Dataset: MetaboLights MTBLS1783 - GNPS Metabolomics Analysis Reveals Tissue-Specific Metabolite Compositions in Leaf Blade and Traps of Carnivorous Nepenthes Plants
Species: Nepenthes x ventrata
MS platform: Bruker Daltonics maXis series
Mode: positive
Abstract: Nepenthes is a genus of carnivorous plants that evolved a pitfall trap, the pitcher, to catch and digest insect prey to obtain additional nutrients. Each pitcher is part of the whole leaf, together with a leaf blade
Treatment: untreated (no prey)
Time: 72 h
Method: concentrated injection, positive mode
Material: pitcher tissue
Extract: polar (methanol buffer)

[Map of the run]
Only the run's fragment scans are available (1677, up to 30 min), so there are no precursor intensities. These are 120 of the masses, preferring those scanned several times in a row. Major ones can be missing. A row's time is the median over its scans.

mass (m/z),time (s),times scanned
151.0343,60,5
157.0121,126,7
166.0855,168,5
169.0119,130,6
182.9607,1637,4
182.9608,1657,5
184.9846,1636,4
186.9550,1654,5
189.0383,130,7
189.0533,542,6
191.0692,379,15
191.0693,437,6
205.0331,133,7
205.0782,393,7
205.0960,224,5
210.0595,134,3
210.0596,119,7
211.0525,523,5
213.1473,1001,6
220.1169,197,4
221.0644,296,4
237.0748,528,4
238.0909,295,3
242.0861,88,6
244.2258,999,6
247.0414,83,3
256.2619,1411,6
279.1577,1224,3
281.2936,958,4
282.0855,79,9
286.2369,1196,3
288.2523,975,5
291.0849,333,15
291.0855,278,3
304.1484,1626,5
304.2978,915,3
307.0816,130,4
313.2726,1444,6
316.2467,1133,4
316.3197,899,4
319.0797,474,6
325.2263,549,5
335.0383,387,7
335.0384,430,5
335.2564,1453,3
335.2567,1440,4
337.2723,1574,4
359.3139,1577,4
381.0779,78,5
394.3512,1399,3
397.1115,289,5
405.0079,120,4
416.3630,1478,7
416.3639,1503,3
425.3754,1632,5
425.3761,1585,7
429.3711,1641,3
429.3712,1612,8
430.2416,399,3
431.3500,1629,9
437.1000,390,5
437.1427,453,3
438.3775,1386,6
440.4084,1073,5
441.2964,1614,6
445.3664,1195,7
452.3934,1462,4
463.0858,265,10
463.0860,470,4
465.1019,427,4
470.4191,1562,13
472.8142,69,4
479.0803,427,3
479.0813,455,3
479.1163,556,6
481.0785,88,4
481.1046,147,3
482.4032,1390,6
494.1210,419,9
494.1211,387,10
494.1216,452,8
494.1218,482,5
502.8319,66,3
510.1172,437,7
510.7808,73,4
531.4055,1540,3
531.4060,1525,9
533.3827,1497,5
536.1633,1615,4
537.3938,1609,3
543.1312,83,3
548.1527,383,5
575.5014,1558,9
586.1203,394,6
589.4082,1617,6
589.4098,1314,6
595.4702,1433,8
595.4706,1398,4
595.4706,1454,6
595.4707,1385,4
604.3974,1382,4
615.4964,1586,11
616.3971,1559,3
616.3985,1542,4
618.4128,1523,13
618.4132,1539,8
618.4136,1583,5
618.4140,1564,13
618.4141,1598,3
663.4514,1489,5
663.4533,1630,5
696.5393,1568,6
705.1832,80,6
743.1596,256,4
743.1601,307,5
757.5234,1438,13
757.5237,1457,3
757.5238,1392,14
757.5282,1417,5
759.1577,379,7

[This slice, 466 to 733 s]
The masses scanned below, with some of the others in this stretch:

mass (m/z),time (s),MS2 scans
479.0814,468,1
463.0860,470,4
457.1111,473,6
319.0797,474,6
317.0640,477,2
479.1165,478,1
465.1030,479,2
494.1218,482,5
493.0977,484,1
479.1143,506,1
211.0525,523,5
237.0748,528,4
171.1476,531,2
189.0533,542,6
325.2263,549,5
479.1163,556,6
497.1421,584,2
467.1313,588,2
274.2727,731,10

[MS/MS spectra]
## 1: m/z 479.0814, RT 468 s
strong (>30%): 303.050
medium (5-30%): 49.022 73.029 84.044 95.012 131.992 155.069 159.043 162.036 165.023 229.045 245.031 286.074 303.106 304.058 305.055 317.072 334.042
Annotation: Tentatively Quercetin-3-O-glucuronide, O=C(O)C1OC(Oc2c(-c3ccc(O)c(O)c3)oc3cc(O)cc(O)c3c2=O)C(O)C(O)C1O or a related isomer (C21H18O13, [M+H]+). Estimated probability 0.60.
Assigned peaks:
304.058 C15H12O7+•
303.050 C15H11O7+
159.043 C10H7O2+
155.069 C8H11O3+
95.012 C5H3O2+

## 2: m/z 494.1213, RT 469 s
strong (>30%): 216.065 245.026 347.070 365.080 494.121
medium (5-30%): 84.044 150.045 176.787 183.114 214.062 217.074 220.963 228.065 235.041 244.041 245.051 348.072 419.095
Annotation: C21H24N3O9S+; most likely C21H23N3O9S as [M+H]+. No structure assigned. Estimated probability 0.73. Likely class: Carboxylic acids and derivatives. A better scan would help confirm this.
Possible structures for C21H23N3O9S [M+H]+ (probability):
CC1=C(SCC(NC(=O)CCC(N)C(=O)O)C(=O)NCC(=O)O)C(=O)c2c(O)cccc2C1=O: 36%
not listed: 64%
Assigned peaks:
494.121 C21H24N3O9S+ precursor
419.095 C18H17N3O9+•
365.080 C16H17N2O6S+
347.070 C16H15N2O5S+
245.051 C13H11NO2S+•
245.026 C13H9O3S+
235.041 C12H11O3S+
220.963 C5H3NO7S+•
217.074 C12H11NO3+•
84.044 C4H6NO+

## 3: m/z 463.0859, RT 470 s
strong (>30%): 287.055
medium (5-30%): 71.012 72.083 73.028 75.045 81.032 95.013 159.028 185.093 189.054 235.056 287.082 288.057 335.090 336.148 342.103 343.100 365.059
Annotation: C21H19O12+; most likely C21H18O12 as [M+H]+. No structure assigned. Estimated probability 0.90.
Possible structures for C21H18O12 [M+H]+ (probability):
Scutellarein-7-glucuronide, O=C(O)C1OC(Oc2cc3oc(-c4ccc(O)cc4)cc(=O)c3c(O)c2O)C(O)C(O)C1O: 26%
not listed: 74%
Assigned peaks:
287.055 C15H11O6+
189.054 C11H9O3+
159.028 C6H7O5+
95.013 C5H3O2+
73.028 C3H5O2+
71.012 C3H3O2+

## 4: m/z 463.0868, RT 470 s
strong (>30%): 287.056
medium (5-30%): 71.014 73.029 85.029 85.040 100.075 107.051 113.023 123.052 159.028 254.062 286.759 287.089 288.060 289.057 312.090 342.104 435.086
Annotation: C21H19O12+; most likely C21H18O12 as [M+H]+. No structure assigned.

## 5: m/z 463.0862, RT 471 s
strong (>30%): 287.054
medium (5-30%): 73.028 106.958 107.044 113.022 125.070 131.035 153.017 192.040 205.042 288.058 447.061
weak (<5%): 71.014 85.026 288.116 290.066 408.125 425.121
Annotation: C21H19O12+; most likely C21H18O12 as [M+H]+. No structure assigned. Estimated probability 0.80.
Possible structures for C21H18O12 [M+H]+ (probability):
Scutellarein-7-glucuronide, O=C(O)C1OC(Oc2cc3oc(-c4ccc(O)cc4)cc(=O)c3c(O)c2O)C(O)C(O)C1O: 19%
Kaempferol 3-glucuronide, O=C(O)C1OC(Oc2c(-c3ccc(O)cc3)oc3cc(O)cc(O)c3c2=O)C(O)C(O)C1O: 7%
not listed: 74%
Assigned peaks:
287.054 C15H11O6+
73.028 C3H5O2+

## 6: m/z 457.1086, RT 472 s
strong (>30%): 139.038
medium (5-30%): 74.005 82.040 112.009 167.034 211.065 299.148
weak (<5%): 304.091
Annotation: Tentative composition C21H22NaO10+. Estimated probability 0.51.
Assigned peaks:
167.034 C8H7O4+
139.038 C7H7O3+

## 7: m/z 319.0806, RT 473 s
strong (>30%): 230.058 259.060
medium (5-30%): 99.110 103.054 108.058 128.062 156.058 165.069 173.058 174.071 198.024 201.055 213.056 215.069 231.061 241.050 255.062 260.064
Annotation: C16H15O7+; most likely C16H14O7 as [M+H]+. No structure assigned. Estimated probability 0.81.
Assigned peaks:
259.060 C14H11O5+
241.050 C14H9O4+
230.058 C13H10O4+•
201.055 C12H9O3+
165.069 C13H9+
103.054 C8H7+

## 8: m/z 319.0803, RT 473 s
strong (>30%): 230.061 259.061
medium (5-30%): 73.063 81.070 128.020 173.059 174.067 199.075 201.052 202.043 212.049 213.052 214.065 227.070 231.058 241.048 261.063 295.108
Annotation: C16H15O7+; most likely C16H14O7 as [M+H]+. No structure assigned.

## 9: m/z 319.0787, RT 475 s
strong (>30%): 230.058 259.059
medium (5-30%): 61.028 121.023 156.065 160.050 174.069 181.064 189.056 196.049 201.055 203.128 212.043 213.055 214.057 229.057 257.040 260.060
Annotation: Tentative composition C16H15O7+. Estimated probability 0.66.
Assigned peaks:
259.059 C14H11O5+
230.058 C13H10O4+•
213.055 C13H9O3+
201.055 C12H9O3+
181.064 C13H9O+
61.028 C2H5O2+

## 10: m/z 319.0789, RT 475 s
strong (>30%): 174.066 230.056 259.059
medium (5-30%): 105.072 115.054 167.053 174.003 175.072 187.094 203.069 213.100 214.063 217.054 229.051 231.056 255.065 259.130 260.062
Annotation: C16H15O7+; most likely C16H14O7 as [M+H]+. No structure assigned. Estimated probability 0.81.
Possible structures for C16H14O7 [M+H]+ (probability):
COC(=O)C1c2c(oc3cc(CO)cc(O)c3c2=O)C=CC1O: 15%
not listed: 85%
Assigned peaks:
259.059 C14H11O5+
255.065 C15H11O4+
230.056 C13H10O4+•
214.063 C13H10O3+•
203.069 C12H11O3+
174.066 C11H10O2+•
115.054 C9H7+

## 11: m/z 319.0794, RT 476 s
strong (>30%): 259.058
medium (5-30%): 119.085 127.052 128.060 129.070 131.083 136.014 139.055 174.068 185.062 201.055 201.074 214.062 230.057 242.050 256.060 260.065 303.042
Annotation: C16H15O7+; most likely C16H14O7 as [M+H]+. No structure assigned. Estimated probability 0.84.
Assigned peaks:
259.058 C14H11O5+
230.057 C13H10O4+•
201.055 C12H9O3+
129.070 C10H9+
119.085 C9H11+

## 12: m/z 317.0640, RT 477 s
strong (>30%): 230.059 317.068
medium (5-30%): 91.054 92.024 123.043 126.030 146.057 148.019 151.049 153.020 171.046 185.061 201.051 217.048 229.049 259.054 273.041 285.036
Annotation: Small ions: 92.024 C4H2N3+, 91.054 C7H7+. Commonly read as 91.054 (benzyl or tropylium), though other structures fit.

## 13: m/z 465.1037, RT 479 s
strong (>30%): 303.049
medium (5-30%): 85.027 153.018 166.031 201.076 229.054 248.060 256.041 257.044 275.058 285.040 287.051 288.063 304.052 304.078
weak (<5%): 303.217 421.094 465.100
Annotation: Ion formula C21H21O12+; adduct and structure open. Estimated probability 1.00.
Assigned peaks:
465.100 C21H21O12+ precursor
303.049 C15H11O7+
285.040 C15H9O6+
257.044 C14H9O5+
229.054 C6H13O9+
201.076 C9H13O5+
153.018 C7H5O4+

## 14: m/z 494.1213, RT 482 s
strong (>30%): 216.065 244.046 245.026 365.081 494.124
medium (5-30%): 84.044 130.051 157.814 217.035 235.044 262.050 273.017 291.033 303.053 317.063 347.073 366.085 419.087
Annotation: C21H24N3O9S+; most likely C21H23N3O9S as [M+H]+. No structure assigned. A better scan would help confirm this. Estimated probability 0.79.
Possible structures for C21H23N3O9S [M+H]+ (probability):
CC1=C(SCC(NC(=O)CCC(N)C(=O)O)C(=O)NCC(=O)O)C(=O)c2c(O)cccc2C1=O: 24%
not listed: 76%
Assigned peaks:
494.124 C21H24N3O9S+ precursor
365.081 C16H17N2O6S+
303.053 C12H15O7S+
273.017 C9H9N2O6S+
245.026 C13H9O3S+
244.046 C12H8N2O4+•
235.044 C8H11O8+
217.035 C8H9O7+
130.051 C5H8NO3+
84.044 C4H6NO+

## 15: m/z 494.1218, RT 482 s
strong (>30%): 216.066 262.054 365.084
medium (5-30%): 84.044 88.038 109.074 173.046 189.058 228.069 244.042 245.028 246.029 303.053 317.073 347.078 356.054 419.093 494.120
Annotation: C21H24N3O9S+; most likely C21H23N3O9S as [M+H]+. No structure assigned. A better scan would help confirm this. Estimated probability 0.79.
Possible structures for C21H23N3O9S [M+H]+ (probability):
CC1=C(SCC(NC(=O)CCC(N)C(=O)O)C(=O)NCC(=O)O)C(=O)c2c(O)cccc2C1=O: 24%
not listed: 76%
Assigned peaks:
494.120 C21H24N3O9S+ precursor
419.093 C18H17N3O9+•
356.054 C13H14N3O7S+
347.078 C14H19O8S+
317.073 C19H13N2OS+
303.053 C12H15O7S+
245.028 C9H9O8+
228.069 C10H14NO3S+
189.058 C8H13O3S+
173.046 C10H7NO2+•
84.044 C4H6NO+

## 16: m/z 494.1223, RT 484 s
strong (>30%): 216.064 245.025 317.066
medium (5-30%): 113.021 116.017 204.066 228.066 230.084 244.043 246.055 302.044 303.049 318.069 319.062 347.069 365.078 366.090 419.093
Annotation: C21H24N3O9S+; most likely C21H23N3O9S as [M+H]+. No structure assigned. Estimated probability 0.79.
Possible structures for C21H23N3O9S [M+H]+ (probability):
CC1=C(SCC(NC(=O)CCC(N)C(=O)O)C(=O)NCC(=O)O)C(=O)c2c(O)cccc2C1=O: 32%
not listed: 68%
Assigned peaks:
419.093 C18H17N3O9+•
366.090 C19H16N3O3S+
365.078 C16H17N2O6S+
347.069 C16H15N2O5S+
319.062 C16H15O5S+
245.025 C13H9O3S+
244.043 C13H10NO2S+
230.084 C10H16NO3S+
204.066 C11H10NO3+
116.017 C4H6NOS+
113.021 C3H3N3O2+•

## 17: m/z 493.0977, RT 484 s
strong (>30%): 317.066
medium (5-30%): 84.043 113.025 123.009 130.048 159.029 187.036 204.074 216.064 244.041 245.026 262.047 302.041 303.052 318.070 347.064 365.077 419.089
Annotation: C22H21O13+; most likely C22H20O13 as [M+H]+. No structure assigned. Estimated probability 0.73. Likely class: Flavonoids. A better scan would help confirm this.
Possible structures for C22H20O13 [M+H]+ (probability):
Methyl quercitin glucuronide, COC(=O)C1OC(Oc2c(-c3ccc(O)c(O)c3)oc3cc(O)cc(O)c3c2=O)C(O)C(O)C1O: 14%
CC(=O)OC1OC(Oc2c(-c3ccc(O)c(O)c3)oc3cc(O)cc(O)c3c2=O)C(O)C(O)C1O: 3%
not listed: 83%
Assigned peaks:
317.066 C16H13O7+
302.041 C15H10O7+•
159.029 C6H7O5+

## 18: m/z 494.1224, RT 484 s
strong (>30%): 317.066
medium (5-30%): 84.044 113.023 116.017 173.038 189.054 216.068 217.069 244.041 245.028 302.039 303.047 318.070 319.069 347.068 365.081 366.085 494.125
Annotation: C21H24N3O9S+; most likely C21H23N3O9S as [M+H]+. No structure assigned. Estimated probability 0.80. Likely class: Carboxylic acids and derivatives.
Possible structures for C21H23N3O9S [M+H]+ (probability):
CC1=C(SCC(NC(=O)CCC(N)C(=O)O)C(=O)NCC(=O)O)C(=O)c2c(O)cccc2C1=O: 33%
not listed: 67%
Assigned peaks:
494.125 C21H24N3O9S+ precursor
366.085 C13H20NO9S+
365.081 C16H17N2O6S+
347.068 C16H15N2O5S+
245.028 C9H9O8+
217.069 C9H13O6+
216.068 C9H14NO3S+
189.054 C11H9O3+
116.017 C4H6NOS+
113.023 C5H5O3+
84.044 C4H6NO+

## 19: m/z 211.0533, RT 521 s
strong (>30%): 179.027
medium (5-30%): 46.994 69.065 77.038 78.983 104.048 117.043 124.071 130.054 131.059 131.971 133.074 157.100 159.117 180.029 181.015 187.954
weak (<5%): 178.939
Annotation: C9H11N2O2S+; most likely C9H10N2O2S as [M+H]+. No structure assigned. A better scan would help confirm this. Estimated probability 0.92.
Assigned peaks:
179.027 C8H7N2OS+
131.059 C8H7N2+
77.038 C6H5+
46.994 CH3S+

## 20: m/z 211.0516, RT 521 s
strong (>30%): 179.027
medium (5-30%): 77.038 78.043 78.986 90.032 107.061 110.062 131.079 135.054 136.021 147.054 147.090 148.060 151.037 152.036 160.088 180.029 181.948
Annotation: C9H11N2O2S+; most likely C9H10N2O2S as [M+H]+. No structure assigned. A better scan would help confirm this. Estimated probability 0.92.
Assigned peaks:
179.027 C8H7N2OS+
136.021 C7H6NS+
78.986 CH3O2S+
77.038 C6H5+

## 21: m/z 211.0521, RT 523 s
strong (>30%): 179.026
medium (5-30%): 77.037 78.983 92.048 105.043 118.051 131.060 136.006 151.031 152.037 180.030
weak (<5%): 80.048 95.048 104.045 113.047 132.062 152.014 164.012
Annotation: C9H11N2O2S+; most likely C9H10N2O2S as [M+H]+. No structure assigned. A better scan would help confirm this. Estimated probability 0.79.
Assigned peaks:
179.026 C8H7N2OS+
131.060 C8H7N2+
95.048 C6H7O+
80.048 C5H6N+

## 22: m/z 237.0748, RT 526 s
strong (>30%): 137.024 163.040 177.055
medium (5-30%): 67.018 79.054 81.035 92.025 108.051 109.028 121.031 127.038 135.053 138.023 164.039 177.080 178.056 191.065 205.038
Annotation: Tentative composition C12H13O5+. A better scan would help confirm this. Estimated probability 0.89.
Possible structures for C12H12O5 [M+H]+ (probability):
O-acetylferulic acid, COc1cc(C=CC(=O)O)ccc1OC(C)=O: 11%
not listed: 89%
Assigned peaks:
177.055 C10H9O3+
137.024 C7H5O3+
127.038 C6H7O3+
109.028 C6H5O2+
92.025 C6H4O+•
79.054 C6H7+
67.018 C4H3O+

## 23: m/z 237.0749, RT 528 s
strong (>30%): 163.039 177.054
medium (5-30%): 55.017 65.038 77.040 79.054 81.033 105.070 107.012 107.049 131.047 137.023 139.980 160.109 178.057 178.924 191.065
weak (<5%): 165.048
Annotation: C12H13O5+; most likely C12H12O5 as [M+H]+. No structure assigned. Estimated probability 0.95.
Assigned peaks:
177.054 C10H9O3+
163.039 C9H7O3+
137.023 C7H5O3+
107.049 C7H7O+
105.070 C8H9+
81.033 C5H5O+
79.054 C6H7+
65.038 C5H5+
55.017 C3H3O+

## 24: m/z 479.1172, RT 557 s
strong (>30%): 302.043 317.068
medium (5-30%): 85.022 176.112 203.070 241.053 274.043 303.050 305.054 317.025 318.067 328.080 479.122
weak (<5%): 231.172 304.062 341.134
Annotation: Ion formula C22H23O12+; adduct and structure open. A better scan would help confirm this.

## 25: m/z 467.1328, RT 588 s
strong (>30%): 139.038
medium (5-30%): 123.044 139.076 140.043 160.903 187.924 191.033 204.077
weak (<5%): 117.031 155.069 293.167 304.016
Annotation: Tentative composition C25H23O9+. A better scan would help confirm this. Estimated probability 0.78.
Assigned peaks:
191.033 C10H7O4+
139.076 C8H11O2+
139.038 C7H7O3+
123.044 C7H7O2+

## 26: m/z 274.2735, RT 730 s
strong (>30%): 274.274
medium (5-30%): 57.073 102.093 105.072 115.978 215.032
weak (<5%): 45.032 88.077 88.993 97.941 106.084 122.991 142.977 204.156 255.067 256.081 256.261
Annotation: Tentative composition C16H36NO2+.

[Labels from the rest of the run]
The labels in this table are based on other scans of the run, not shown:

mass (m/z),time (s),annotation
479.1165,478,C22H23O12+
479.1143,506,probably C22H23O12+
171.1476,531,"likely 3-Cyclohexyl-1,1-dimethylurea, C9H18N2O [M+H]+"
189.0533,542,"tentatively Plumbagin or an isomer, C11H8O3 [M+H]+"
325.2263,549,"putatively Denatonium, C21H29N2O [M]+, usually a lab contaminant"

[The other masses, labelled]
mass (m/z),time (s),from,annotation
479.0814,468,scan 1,"tentatively Quercetin-3-O-glucuronide or an isomer, C21H18O13 [M+H]+"
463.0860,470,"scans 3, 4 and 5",probably C21H18O12 [M+H]+
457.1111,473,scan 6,tentatively C21H22NaO10+
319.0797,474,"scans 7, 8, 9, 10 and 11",probably C16H14O7 [M+H]+
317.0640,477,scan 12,unlabelled
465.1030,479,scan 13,C21H21O12+
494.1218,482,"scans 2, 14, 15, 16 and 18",probably C21H23N3O9S [M+H]+
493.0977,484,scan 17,probably C22H20O13 [M+H]+
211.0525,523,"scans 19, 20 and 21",probably C9H10N2O2S [M+H]+
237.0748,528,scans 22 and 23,probably C12H12O5 [M+H]+
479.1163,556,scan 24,probably C22H23O12+
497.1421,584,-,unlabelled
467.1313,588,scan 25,tentatively C25H23O9+
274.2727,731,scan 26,tentatively C16H36NO2+